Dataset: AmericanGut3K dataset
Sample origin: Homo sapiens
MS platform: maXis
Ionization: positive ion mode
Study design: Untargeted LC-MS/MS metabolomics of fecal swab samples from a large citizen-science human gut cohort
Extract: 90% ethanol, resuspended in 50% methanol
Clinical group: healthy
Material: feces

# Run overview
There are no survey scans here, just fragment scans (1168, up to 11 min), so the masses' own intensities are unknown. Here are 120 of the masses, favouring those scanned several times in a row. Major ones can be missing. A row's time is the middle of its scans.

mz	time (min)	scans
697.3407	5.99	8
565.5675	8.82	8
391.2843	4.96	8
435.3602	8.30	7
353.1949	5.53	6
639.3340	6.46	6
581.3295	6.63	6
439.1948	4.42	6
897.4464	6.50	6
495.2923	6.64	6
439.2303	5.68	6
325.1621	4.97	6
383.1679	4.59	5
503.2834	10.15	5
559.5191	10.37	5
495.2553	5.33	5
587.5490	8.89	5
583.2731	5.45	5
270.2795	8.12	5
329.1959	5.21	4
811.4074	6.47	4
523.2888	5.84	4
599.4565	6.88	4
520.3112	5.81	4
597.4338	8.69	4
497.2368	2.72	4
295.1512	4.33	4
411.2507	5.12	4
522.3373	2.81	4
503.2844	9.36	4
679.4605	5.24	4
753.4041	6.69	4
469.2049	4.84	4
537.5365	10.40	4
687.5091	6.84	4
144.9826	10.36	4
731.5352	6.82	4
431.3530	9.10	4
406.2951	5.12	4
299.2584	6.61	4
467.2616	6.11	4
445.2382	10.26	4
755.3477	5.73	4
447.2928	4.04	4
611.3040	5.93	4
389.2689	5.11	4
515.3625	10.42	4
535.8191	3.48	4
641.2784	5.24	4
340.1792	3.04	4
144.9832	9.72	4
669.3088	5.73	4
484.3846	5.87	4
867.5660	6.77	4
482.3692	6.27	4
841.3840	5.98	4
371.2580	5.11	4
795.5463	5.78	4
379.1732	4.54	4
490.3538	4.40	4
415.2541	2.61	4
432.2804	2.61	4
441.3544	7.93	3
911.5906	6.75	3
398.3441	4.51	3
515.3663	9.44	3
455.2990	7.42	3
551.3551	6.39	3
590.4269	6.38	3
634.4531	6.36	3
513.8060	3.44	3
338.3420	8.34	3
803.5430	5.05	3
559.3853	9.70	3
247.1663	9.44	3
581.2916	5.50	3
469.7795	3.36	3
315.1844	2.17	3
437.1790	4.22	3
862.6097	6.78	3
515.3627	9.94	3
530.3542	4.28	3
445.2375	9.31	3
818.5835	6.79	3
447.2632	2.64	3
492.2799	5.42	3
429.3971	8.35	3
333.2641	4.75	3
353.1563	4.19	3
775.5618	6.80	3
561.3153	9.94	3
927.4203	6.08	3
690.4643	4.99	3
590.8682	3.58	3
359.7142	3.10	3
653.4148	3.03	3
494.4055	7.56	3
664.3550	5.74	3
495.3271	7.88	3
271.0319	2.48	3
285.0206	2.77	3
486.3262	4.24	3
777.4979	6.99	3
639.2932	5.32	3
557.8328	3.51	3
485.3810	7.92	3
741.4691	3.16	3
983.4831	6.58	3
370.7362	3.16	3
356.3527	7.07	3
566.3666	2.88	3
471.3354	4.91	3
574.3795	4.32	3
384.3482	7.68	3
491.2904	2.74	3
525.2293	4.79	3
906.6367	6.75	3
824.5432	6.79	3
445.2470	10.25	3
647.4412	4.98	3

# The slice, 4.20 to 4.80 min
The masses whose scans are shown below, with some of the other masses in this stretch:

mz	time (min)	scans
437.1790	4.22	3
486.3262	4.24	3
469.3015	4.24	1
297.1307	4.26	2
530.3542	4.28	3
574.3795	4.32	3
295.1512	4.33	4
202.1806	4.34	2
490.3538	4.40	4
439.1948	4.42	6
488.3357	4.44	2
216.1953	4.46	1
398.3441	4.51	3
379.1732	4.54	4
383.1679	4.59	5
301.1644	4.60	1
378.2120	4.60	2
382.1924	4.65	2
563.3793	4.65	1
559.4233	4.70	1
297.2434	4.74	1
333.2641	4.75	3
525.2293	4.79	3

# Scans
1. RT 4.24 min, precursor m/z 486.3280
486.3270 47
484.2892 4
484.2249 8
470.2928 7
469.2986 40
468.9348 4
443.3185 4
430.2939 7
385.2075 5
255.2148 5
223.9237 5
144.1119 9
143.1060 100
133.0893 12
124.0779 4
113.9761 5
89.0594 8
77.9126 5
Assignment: Ion formula probably C22H48NO10+. Another ion of the same compound would help confirm this.
Peak formulas, by exact mass:
89.0594 = C4H9O2+
143.1060 = C8H15O2+
385.2075 = C16H33O10+ loss of C6H15N
469.2986 = C22H45O10+ loss of NH3
470.2928 = C21H44NO10+ loss of CH4
486.3270 = C22H48NO10+ (precursor)

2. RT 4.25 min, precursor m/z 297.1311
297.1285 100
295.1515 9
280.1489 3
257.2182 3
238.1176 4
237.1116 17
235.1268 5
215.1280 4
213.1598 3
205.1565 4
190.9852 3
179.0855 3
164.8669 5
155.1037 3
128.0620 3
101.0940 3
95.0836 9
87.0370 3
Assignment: C13H22NaO6+; most likely C13H22O6 as [M+Na]+. No structure assigned.

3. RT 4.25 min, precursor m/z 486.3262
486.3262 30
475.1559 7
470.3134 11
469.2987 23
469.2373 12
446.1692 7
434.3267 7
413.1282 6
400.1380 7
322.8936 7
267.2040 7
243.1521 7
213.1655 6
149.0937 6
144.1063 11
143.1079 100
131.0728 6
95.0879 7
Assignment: The ion is C22H48NO10+. A better scan would help confirm this.

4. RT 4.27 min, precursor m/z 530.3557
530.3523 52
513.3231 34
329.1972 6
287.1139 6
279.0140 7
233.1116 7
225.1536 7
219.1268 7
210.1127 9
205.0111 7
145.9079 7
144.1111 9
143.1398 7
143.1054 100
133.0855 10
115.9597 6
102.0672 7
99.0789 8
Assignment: C24H52NO11+; most likely C24H48O11 as [M+NH4]+. No structure assigned. Likely class: Fatty Acyls. A better scan would help confirm this.
Structure candidates for C24H48O11 [M+NH4]+, most likely first:
CCCCCC(=O)OCCOCCOCCOCCOCCOCCOCCOCCOCCO 0.35
CCC(C)CC(=O)OCCOCCOCCOCCOCCOCCOCCOCCOCCO (in silico) 0.05
something else 0.60
Peak formulas, by exact mass:
133.0855 = C6H13O3+
143.1054 = C8H15O2+
210.1127 = C11H16NO3+
513.3231 = C24H49O11+ loss of NH3
530.3523 = C24H52NO11+ (precursor)

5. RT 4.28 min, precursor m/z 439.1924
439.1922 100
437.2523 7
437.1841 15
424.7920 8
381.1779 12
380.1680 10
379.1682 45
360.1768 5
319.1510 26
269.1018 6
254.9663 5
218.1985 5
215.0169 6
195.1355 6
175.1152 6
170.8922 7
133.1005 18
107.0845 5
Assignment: Ion formula probably C20H32NaO9+. A better scan would help confirm this.

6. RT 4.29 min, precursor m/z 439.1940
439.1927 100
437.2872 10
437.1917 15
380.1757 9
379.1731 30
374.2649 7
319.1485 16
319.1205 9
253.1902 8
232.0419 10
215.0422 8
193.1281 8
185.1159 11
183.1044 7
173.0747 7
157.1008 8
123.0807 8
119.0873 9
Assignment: Ion formula probably C20H32NaO9+. A better scan would help confirm this.

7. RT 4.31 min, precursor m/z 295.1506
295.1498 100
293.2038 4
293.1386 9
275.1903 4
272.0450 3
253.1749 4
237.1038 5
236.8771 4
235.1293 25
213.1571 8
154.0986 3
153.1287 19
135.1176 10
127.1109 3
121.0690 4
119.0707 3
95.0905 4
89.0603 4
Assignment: Ion formula probably C14H24NaO5+. A better scan would help confirm this.

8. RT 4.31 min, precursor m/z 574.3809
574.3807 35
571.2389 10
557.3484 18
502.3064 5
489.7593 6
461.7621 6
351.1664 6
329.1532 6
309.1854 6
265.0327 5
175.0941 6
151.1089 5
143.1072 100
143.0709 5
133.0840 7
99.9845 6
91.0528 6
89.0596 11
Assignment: Ion formula probably C26H56NO12+.
Peak formulas, by exact mass:
89.0596 = C4H9O2+
143.0709 = C7H11O3+
143.1072 = C8H15O2+
309.1854 = C21H25O2+
557.3484 = C26H53O12+ loss of NH3
574.3807 = C26H56NO12+ (precursor)

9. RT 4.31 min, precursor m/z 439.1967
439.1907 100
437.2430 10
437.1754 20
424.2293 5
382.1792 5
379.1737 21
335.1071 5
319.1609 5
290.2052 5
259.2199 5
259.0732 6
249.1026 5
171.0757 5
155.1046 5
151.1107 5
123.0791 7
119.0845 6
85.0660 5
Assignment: Ion formula probably C20H32NaO9+. A better scan would help confirm this.

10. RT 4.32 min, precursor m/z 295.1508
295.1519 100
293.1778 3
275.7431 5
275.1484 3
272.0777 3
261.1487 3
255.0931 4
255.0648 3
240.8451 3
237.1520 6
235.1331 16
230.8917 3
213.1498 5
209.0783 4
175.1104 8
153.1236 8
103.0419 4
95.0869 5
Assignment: Ion formula probably C14H24NaO5+. A better scan would help confirm this.

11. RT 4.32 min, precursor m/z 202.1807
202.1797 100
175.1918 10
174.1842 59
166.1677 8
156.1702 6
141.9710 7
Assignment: C11H24NO2+; most likely C11H23NO2 as [M+H]+. No structure assigned. Likely class: Carboxylic acids and derivatives.
Structure candidates for C11H23NO2 [M+H]+, most likely first:
10-aminodecyl formate, NCCCCCCCCCCOC=O 0.12
5-(pentylamino)pentyl formate, CCCCCNCCCCCOC=O 0.03
something else 0.85
Peak formulas, by exact mass:
174.1842 = C10H24NO+ loss of CO
202.1797 = C11H24NO2+ (precursor)

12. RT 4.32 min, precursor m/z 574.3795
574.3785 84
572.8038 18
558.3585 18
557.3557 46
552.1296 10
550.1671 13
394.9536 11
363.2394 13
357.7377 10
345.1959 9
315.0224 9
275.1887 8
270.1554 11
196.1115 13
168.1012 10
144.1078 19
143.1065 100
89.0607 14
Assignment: The ion is C26H56NO12+. A better scan would help confirm this.
Peak formulas, by exact mass:
143.1065 = C8H15O2+
168.1012 = C9H14NO2+
196.1115 = C14H14N+
270.1554 = C10H24NO7+
574.3785 = C26H56NO12+ (precursor)

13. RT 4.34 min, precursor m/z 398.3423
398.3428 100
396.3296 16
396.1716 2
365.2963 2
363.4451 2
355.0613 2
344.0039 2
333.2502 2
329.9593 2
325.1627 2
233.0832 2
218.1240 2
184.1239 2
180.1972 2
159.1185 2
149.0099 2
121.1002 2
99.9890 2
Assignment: Ion formula probably C27H44NO+.

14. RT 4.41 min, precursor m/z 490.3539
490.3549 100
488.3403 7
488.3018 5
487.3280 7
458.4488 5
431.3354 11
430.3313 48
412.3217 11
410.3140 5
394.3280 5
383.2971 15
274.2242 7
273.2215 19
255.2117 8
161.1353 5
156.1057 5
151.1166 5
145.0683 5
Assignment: Ion formula probably C29H48NO5+. A better scan would help confirm this.
Peak formulas, by exact mass:
255.2117 = C19H27+
273.2215 = C19H29O+
412.3217 = C27H42NO2+ loss of C2H6O3
430.3313 = C27H44NO3+ loss of C2H4O2
490.3549 = C29H48NO5+ (precursor)

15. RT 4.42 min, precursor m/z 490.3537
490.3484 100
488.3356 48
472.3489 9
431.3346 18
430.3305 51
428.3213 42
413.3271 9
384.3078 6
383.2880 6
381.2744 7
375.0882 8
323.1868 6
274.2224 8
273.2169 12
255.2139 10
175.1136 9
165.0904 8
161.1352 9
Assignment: Ion formula probably C29H48NO5+.

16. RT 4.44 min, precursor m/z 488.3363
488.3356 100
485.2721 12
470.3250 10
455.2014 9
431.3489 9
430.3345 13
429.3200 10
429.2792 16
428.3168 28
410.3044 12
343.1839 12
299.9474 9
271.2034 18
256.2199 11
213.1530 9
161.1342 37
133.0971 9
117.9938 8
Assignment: Ion formula probably C29H46NO5+.

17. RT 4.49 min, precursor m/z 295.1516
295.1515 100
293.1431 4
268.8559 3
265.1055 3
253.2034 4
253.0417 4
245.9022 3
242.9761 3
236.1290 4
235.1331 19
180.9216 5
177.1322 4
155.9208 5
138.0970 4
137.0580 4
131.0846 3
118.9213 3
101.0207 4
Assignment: Ion formula probably C14H24NaO5+. A better scan would help confirm this.

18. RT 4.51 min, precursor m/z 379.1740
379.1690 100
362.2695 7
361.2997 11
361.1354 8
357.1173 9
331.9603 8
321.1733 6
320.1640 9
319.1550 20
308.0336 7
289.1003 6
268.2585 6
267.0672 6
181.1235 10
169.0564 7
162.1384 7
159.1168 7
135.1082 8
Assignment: Ion formula probably C18H28NaO7+. A better scan would help confirm this.

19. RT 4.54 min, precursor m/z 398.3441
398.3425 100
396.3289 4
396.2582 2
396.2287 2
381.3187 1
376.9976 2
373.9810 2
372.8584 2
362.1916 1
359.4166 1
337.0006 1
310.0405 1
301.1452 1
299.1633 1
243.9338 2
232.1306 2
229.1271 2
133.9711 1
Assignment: Ion formula probably C27H44NO+. A better scan would help confirm this.

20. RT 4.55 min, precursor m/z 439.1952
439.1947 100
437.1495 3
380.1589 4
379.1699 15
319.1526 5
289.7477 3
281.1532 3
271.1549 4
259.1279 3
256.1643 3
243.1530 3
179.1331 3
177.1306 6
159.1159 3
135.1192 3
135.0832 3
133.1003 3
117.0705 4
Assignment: The ion is C20H32NaO9+. A better scan would help confirm this.

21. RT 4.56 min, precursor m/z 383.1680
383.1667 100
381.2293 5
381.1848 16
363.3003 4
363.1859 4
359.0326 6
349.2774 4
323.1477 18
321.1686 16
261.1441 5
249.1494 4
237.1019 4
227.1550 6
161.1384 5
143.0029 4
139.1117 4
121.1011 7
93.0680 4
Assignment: Ion formula probably C17H28NaO8+. A better scan would help confirm this.

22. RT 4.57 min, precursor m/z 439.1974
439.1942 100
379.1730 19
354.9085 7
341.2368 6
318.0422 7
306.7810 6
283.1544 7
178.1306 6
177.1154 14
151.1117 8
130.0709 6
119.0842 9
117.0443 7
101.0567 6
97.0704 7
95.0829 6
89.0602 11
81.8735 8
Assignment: Ion formula probably C22H31O9+. A better scan would help confirm this.

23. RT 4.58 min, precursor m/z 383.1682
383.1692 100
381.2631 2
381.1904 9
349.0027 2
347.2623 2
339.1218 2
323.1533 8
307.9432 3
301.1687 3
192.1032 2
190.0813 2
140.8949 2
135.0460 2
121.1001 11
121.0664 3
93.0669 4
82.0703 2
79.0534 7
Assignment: Ion formula probably C17H28NaO8+. A better scan would help confirm this.

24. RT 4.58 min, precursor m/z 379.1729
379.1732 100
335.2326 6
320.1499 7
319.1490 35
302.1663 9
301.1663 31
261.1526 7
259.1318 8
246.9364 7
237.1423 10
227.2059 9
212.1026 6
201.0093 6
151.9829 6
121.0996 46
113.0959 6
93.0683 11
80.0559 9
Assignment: Ion formula probably C18H28NaO7+.

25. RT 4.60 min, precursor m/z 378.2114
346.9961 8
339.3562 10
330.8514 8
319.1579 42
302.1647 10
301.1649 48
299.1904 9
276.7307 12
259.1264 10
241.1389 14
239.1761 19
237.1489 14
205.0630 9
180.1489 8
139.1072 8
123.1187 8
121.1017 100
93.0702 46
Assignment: Ion formula probably C17H32NO8+.
Peak formulas, by exact mass:
93.0702 = C7H9+
121.1017 = C9H13+
237.1489 = C14H21O3+
301.1649 = C15H25O6+ loss of C2H7NO2

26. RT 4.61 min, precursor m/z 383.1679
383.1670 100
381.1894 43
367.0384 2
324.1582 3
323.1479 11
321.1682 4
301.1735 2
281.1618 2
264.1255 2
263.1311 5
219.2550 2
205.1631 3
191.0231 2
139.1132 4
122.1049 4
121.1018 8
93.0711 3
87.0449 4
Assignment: Ion formula probably C17H28NaO8+.

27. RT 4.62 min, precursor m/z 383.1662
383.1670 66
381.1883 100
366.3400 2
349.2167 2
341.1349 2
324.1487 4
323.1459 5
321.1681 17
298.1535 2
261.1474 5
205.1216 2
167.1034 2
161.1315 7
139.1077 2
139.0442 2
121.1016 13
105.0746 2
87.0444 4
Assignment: C17H28NaO8+; most likely C17H28O8 as [M+Na]+. No structure assigned.

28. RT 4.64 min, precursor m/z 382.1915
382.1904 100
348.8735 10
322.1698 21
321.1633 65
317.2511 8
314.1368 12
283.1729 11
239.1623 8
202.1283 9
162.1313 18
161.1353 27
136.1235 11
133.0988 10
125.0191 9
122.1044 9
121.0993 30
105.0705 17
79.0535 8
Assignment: Ion formula probably C18H30NaO7+. The selected precursor is its M+1 isotope peak.

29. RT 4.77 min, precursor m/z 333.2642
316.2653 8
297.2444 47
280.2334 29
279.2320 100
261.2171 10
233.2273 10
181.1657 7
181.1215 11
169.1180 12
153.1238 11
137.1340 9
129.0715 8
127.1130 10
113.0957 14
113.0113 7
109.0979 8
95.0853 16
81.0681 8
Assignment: C18H37O5+; most likely C18H36O5 as [M+H]+. No structure assigned. A better scan would help confirm this.
Peak formulas, by exact mass:
95.0853 = C7H11+
113.0957 = C7H13O+
181.1215 = C11H17O2+
233.2273 = C17H29+
279.2320 = C18H31O2+ loss of 3 H2O

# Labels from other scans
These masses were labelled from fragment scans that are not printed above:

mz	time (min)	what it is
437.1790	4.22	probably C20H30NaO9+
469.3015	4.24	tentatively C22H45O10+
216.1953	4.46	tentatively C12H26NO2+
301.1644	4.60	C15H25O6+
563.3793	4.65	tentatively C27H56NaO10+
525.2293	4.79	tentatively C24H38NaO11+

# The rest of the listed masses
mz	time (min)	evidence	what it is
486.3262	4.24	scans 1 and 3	tentatively C22H48NO10+
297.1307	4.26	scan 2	probably C13H22O6 [M+Na]+
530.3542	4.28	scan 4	probably C24H48O11 [M+NH4]+
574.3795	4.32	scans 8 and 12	tentatively C26H56NO12+
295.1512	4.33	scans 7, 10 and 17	tentatively C14H24NaO5+
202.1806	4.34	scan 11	probably C11H23NO2 [M+H]+
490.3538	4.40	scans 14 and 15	tentatively C29H48NO5+
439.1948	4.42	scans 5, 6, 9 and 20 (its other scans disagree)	tentatively C20H32NaO9+
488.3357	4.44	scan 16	tentatively C29H46NO5+
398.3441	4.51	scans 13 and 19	tentatively C27H44NO+
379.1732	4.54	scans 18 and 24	tentatively C18H28NaO7+
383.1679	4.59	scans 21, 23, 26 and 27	probably C17H28O8 [M+Na]+
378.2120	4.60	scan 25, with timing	probably [M+NH4]+ of the molecule that gives 383.1679 (C17H28O8)
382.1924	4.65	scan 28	perhaps an isotope peak of C18H30NaO7+
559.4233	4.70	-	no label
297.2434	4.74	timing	probably [M+H-2H2O]+ of the molecule that gives 333.2641 (C18H36O5)
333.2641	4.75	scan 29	probably C18H36O5 [M+H]+

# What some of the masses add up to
- At 4.59 min, 2 masses probably come from one molecule, C17H28O8: 383.1679 [M+Na]+ and 378.2120 [M+NH4]+.
- At 4.75 min, 2 masses probably come from one molecule, C18H36O5: 333.2641 [M+H]+ and 297.2434 [M+H-2H2O]+.